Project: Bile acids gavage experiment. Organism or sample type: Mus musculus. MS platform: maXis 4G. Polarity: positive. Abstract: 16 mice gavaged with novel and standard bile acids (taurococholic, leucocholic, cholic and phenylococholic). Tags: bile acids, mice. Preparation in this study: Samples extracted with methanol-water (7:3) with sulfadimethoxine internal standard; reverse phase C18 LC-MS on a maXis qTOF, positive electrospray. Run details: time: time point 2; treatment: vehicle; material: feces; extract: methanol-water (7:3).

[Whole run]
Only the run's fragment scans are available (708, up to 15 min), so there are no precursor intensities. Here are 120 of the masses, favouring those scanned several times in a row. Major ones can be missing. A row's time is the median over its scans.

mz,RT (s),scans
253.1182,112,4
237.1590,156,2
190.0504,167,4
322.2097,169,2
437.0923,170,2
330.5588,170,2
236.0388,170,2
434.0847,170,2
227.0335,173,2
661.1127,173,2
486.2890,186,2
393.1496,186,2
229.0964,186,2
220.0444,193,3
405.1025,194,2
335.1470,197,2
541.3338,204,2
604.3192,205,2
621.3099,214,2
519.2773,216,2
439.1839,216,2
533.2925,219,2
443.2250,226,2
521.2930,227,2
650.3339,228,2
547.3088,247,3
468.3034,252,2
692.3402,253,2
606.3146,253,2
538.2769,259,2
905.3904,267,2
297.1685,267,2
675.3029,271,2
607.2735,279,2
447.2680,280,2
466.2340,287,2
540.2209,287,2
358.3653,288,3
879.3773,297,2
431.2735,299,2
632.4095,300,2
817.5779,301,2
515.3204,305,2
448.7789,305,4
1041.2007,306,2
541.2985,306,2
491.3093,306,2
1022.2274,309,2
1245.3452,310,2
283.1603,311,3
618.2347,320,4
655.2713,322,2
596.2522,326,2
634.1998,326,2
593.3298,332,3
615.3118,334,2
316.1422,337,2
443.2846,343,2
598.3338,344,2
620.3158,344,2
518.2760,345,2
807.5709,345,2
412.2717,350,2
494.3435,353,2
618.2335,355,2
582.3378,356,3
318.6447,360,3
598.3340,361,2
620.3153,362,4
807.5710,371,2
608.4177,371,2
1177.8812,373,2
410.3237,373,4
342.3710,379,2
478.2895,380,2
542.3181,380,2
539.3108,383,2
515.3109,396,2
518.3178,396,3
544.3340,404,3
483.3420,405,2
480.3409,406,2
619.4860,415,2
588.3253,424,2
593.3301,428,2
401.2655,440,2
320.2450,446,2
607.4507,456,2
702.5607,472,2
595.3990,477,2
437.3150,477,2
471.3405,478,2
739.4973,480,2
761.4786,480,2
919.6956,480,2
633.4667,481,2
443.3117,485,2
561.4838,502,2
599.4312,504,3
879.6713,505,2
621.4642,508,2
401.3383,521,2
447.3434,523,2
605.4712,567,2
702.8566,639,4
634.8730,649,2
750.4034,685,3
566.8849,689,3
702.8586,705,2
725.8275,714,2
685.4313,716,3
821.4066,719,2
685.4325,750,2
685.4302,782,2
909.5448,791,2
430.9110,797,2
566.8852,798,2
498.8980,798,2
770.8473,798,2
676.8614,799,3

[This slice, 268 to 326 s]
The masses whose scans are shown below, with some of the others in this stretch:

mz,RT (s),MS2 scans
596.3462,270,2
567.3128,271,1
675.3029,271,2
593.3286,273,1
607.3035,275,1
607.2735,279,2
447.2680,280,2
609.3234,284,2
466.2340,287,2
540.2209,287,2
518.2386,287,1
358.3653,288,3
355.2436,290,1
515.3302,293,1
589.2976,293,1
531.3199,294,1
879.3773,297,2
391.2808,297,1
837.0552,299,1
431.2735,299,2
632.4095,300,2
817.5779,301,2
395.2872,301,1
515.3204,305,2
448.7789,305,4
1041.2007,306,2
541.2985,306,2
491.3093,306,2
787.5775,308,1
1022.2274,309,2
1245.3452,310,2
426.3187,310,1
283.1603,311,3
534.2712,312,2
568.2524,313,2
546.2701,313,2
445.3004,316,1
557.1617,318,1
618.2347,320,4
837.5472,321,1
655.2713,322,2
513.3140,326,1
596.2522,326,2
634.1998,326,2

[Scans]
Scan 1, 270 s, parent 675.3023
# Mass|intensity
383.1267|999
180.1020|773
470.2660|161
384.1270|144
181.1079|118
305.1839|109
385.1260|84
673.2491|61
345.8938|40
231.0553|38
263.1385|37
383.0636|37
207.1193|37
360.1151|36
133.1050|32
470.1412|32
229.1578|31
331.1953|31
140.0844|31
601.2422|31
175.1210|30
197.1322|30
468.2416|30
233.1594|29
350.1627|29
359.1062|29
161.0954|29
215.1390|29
Candidate ion formulas, none certain: C37H47N4O4S2+, score 0.10.

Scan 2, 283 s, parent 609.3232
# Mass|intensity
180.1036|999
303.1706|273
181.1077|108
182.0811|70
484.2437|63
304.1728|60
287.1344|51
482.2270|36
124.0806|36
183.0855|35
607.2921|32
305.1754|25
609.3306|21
C33H45N4O7+; most likely C33H44N4O7 as [M+H]+. No structure assigned. Confidence 0.84. Class: Tetrapyrroles and derivatives.
Peak formulas, by exact mass:
  180.1036 C10H14NO2+
  182.0811 C9H12NO3+
  287.1344 C11H19N4O5+
  303.1706 C17H23N2O3+
  484.2437 C26H34N3O6+ (loss of C7H11NO)
  609.3306 C33H45N4O7+ precursor

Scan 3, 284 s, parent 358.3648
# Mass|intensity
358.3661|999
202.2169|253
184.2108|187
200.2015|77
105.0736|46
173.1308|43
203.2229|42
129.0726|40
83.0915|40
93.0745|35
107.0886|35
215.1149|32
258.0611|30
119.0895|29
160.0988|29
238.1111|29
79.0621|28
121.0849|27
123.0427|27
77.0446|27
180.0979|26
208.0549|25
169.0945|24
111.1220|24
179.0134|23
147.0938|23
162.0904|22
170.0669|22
Ion formula probably C22H48NO2+.

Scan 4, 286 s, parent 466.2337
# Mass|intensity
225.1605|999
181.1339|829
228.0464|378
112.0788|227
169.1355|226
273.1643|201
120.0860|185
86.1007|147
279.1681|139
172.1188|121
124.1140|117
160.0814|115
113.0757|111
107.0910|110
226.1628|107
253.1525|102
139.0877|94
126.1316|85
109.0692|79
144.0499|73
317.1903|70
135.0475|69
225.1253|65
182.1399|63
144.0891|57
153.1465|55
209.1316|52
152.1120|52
C23H36N3O5S+; most likely C23H35N3O5S as [M+H]+. No structure assigned. This scan alone may not settle the call. Confidence 0.85.
Peak formulas, by exact mass:
  135.0475 C5H11O2S+
  139.0877 C7H11N2O+
  181.1339 C10H17N2O+
  225.1253 C11H17N2O3+
  225.1605 C12H21N2O2+
  317.1903 C15H29N2O3S+ (loss of C8H7NO2)

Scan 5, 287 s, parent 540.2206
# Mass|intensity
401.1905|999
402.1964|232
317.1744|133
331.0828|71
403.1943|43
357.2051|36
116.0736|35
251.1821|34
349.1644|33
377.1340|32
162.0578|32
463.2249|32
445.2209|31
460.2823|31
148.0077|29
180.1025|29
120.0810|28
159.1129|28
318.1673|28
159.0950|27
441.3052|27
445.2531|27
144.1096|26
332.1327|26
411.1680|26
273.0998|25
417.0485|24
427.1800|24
Ion formula probably C24H39NNaO9S+. This ion alone may not settle the call. Confidence 0.72.
Peak formulas, by exact mass:
  401.1905 C19H31NO6S+•

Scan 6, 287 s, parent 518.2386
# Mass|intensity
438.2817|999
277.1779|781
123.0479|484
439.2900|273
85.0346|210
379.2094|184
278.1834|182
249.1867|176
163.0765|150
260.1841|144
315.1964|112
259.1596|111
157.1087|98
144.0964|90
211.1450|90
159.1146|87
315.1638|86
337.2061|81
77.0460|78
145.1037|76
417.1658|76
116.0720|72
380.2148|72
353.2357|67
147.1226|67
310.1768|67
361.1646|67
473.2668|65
Ion formula probably C24H40NO9S+. This scan alone may not settle the call.

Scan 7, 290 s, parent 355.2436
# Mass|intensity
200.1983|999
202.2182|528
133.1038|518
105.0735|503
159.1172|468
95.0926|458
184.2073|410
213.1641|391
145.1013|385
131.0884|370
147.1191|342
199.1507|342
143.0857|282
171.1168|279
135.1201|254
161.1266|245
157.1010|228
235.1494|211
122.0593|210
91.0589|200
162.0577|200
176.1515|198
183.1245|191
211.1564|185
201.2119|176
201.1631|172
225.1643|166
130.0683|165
Fragments with one fitting formula: 171.1168 C13H15+, 159.1172 C12H15+, 157.1010 C12H13+, 145.1013 C11H13+, 143.0857 C11H11+.

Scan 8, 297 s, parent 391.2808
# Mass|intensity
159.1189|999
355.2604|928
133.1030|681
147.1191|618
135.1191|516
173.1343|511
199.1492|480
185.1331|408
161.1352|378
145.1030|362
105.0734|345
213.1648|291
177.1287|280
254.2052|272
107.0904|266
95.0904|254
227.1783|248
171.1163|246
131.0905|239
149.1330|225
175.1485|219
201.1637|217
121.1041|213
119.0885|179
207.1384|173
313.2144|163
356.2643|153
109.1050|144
Ion formula C24H39O4+; adduct and structure open. This scan alone may not settle the call. Much of the strong signal is not assigned to this ion.

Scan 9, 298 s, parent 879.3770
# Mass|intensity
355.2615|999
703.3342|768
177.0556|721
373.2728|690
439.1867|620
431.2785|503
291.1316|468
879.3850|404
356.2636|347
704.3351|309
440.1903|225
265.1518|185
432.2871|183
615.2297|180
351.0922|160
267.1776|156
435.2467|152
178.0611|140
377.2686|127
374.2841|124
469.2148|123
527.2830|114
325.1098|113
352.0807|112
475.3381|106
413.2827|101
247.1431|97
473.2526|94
C48H55N4O12+; most likely C48H54N4O12 as [M+H]+. No structure assigned. This scan alone may not settle the call. Confidence 0.78.
Peak formulas, by exact mass:
  177.0556 C10H9O3+
  247.1431 C14H19N2O2+
  265.1518 C9H21N4O5+
  291.1316 C10H19N4O6+
  374.2841 C27H36N+
  439.1867 C24H27N2O6+
  615.2297 C29H35N4O11+
  879.3850 C48H55N4O12+ precursor

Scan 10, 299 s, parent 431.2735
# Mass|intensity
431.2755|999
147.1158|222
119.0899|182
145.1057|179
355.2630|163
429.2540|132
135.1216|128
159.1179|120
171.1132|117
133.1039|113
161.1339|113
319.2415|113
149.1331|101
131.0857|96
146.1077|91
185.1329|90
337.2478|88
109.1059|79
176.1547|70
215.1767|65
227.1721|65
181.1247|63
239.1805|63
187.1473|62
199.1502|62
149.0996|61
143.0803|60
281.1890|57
Ion formula probably C24H40NaO5+.

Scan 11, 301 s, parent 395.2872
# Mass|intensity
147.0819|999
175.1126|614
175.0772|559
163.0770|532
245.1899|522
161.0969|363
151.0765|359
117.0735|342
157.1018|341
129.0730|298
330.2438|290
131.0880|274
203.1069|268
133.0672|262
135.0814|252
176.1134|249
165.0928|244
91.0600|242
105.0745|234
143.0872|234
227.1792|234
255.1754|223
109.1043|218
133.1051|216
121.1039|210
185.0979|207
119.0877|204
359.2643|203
Fragments with one fitting formula: 157.1018 C12H13+, 135.0814 C9H11O+.

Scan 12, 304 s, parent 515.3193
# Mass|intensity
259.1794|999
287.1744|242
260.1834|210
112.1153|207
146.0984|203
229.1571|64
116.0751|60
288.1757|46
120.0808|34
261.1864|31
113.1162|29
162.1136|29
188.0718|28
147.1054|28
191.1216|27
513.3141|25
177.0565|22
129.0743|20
C28H43N4O5+; most likely C28H42N4O5 as [M+H]+. No structure assigned. Confidence 0.84.
Peak formulas, by exact mass:
  259.1794 C16H23N2O+
  287.1744 C17H23N2O2+

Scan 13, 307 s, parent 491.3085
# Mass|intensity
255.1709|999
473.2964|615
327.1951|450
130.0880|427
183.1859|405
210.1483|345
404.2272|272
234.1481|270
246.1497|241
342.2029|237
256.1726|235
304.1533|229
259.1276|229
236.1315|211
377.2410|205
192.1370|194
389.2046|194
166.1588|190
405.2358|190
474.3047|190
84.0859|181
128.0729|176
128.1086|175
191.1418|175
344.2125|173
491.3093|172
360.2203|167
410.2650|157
C27H43N2O6+; most likely C27H42N2O6 as [M+H]+. No structure assigned. This scan alone may not settle the call. Confidence 0.70.
Peak formulas, by exact mass:
  166.1588 C11H20N+
  183.1859 C11H23N2+
  191.1418 C13H19O+
  210.1483 C12H20NO2+
  234.1481 C14H20NO2+
  236.1315 C16H16N2+•
  246.1497 C15H20NO2+
  255.1709 C13H23N2O3+
  259.1276 C11H19N2O5+
  304.1533 C17H22NO4+ (loss of C10H21NO2)
  327.1951 C21H27O3+ (loss of C6H16N2O3)
  342.2029 C18H30O6+•
  410.2650 C23H38O6+•
  491.3093 C27H43N2O6+ precursor

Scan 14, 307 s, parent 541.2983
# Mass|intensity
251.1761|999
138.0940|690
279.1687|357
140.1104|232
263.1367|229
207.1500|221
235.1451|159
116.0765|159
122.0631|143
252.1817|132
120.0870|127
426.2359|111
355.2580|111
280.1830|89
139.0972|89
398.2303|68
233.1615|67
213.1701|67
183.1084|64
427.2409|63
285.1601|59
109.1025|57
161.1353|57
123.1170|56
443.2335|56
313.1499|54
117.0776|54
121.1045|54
Fragments with one fitting formula: 123.1170 C9H15+, 109.1025 C8H13+.

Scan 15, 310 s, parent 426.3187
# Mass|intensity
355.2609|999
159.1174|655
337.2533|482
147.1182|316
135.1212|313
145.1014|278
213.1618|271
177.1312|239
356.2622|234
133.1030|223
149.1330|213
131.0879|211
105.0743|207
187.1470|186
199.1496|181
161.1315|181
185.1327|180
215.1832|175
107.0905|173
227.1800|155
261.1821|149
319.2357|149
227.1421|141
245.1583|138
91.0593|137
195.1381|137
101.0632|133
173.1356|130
Ion formula C24H44NO5+; adduct and structure open. This scan alone may not settle the call.

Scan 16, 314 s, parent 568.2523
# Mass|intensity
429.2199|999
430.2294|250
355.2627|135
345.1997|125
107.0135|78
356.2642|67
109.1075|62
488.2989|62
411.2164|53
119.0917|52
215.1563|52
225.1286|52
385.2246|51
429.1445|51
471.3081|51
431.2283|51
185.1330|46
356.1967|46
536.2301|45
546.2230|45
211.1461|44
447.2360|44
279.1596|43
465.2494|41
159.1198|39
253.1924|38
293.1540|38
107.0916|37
C26H43NNaO9S+; most likely C26H43NO9S as [M+Na]+. No structure assigned. This ion alone may not settle the call. Confidence 0.88.
Peak formulas, by exact mass:
  185.1330 C14H17+
  279.1596 C16H23O4+
  429.2199 C21H35NO6S+•
  430.2294 C21H36NO6S+ (loss of C5H7NaO3)
  488.2989 C26H43NNaO6+ (loss of SO3)
  536.2301 C25H39NNaO8S+ (loss of CH4O)

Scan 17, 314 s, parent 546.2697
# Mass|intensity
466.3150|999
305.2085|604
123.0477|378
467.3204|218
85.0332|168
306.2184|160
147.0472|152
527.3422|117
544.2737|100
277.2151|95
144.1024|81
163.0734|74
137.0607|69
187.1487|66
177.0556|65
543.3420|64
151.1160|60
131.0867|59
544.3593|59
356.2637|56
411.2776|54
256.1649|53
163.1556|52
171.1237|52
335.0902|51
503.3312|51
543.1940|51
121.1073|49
Elutes with scan 16, and together they fit one molecule, C26H43NO9S, as [M+Na]+ there and [M+H]+ here. So this ion is probably C26H44NO9S+.
Peak formulas, by exact mass:
  123.0477 C4H11O2S+
  131.0867 C10H11+
  137.0607 C8H9O2+
  144.1024 C7H14NO2+
  147.0472 C6H11O2S+
  177.0556 C10H9O3+
  187.1487 C14H19+
  277.2151 C18H29O2+
  306.2184 C19H30O3+•
  356.2637 C20H38NO2S+ (loss of C6H6O7)
  466.3150 C26H44NO6+ (loss of SO3)
Structure candidates for C26H43NO9S [M+H]+, most likely first:
  C[N+](C)(C)CC(CC(=O)[O-])OC(=O)CCCCCCCCCCCCc1cc(O)cc(OS(=O)(=O)O)c1 (in silico) 22%
  none of these 78%

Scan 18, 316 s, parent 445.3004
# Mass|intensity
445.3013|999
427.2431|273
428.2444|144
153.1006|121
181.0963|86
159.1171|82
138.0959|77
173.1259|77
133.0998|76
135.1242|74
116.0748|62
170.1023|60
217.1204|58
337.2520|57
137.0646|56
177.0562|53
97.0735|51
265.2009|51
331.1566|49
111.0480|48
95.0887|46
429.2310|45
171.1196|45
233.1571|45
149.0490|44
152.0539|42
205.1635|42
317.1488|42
Fragments with one fitting formula: 159.1171 C12H15+.

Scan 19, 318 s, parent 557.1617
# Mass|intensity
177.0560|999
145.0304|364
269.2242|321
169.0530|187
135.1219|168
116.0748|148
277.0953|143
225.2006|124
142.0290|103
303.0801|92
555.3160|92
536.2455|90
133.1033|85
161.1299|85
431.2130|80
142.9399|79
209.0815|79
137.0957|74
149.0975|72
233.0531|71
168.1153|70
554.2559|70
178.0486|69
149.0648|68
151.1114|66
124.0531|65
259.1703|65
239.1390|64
Ion formula probably C28H29O12+. This scan alone may not settle the call.

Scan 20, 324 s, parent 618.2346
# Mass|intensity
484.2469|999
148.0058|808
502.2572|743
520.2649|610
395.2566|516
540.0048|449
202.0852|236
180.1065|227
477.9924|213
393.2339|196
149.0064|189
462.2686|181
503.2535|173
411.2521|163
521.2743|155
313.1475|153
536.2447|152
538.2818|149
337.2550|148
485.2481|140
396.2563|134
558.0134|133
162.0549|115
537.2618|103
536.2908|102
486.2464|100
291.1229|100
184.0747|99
Ion formula probably C26H45NNaO10S2+. Confidence 0.69.
Peak formulas, by exact mass:
  148.0058 C4H6NO3S+
  162.0549 C9H8NO2+
  180.1065 C7H18NO2S+
  521.2743 C26H42NaO9+ (loss of H3NOS2)
  538.2818 C26H45NNaO7S+ (loss of SO3)
Structure candidates for C26H45NO10S2 [M+Na]+, most likely first:
  3-Sulfocholyltaurine, CC(CCC(=O)NCCS(=O)(=O)O)C1CCC2C3C(O)CC4CC(OS(=O)(=O)O)CCC4(C)C3CC(O)C12C 20%
  none of these 80%

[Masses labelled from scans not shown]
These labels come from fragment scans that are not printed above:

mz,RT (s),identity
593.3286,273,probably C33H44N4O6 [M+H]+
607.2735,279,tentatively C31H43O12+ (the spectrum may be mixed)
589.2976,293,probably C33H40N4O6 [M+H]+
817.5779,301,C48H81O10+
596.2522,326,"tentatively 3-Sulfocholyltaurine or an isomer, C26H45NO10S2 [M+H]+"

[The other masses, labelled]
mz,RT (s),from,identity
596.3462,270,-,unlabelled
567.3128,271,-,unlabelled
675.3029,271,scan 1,unlabelled
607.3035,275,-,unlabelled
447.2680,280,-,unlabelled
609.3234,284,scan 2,probably C33H44N4O7 [M+H]+
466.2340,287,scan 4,probably C23H35N3O5S [M+H]+
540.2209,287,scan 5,tentatively C24H39NNaO9S+
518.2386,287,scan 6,tentatively C24H40NO9S+
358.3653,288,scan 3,tentatively C22H48NO2+
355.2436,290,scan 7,unlabelled
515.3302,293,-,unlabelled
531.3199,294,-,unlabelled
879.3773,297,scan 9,probably C48H54N4O12 [M+H]+
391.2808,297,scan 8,probably C24H39O4+ (the spectrum may be mixed)
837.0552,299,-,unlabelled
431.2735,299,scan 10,tentatively C24H40NaO5+
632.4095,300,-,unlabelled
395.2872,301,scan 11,unlabelled
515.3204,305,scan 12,probably C28H42N4O5 [M+H]+
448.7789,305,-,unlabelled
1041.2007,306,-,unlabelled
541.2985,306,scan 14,unlabelled
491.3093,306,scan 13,probably C27H42N2O6 [M+H]+
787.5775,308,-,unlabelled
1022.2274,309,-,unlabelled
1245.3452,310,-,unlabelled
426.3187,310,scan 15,probably C24H44NO5+
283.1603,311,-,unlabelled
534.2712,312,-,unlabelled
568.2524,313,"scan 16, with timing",probably [M+Na]+ of the molecule that gives 546.2701 (C26H43NO9S)
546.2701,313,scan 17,probably C26H43NO9S [M+H]+
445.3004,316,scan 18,unlabelled
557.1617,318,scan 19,tentatively C28H29O12+
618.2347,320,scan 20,tentatively C26H45NNaO10S2+
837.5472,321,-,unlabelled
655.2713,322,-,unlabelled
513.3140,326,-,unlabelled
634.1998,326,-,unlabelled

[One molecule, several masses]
- At 313 s, 2 masses probably come from one molecule, C26H43NO9S: 546.2701 [M+H]+ and 568.2524 [M+Na]+.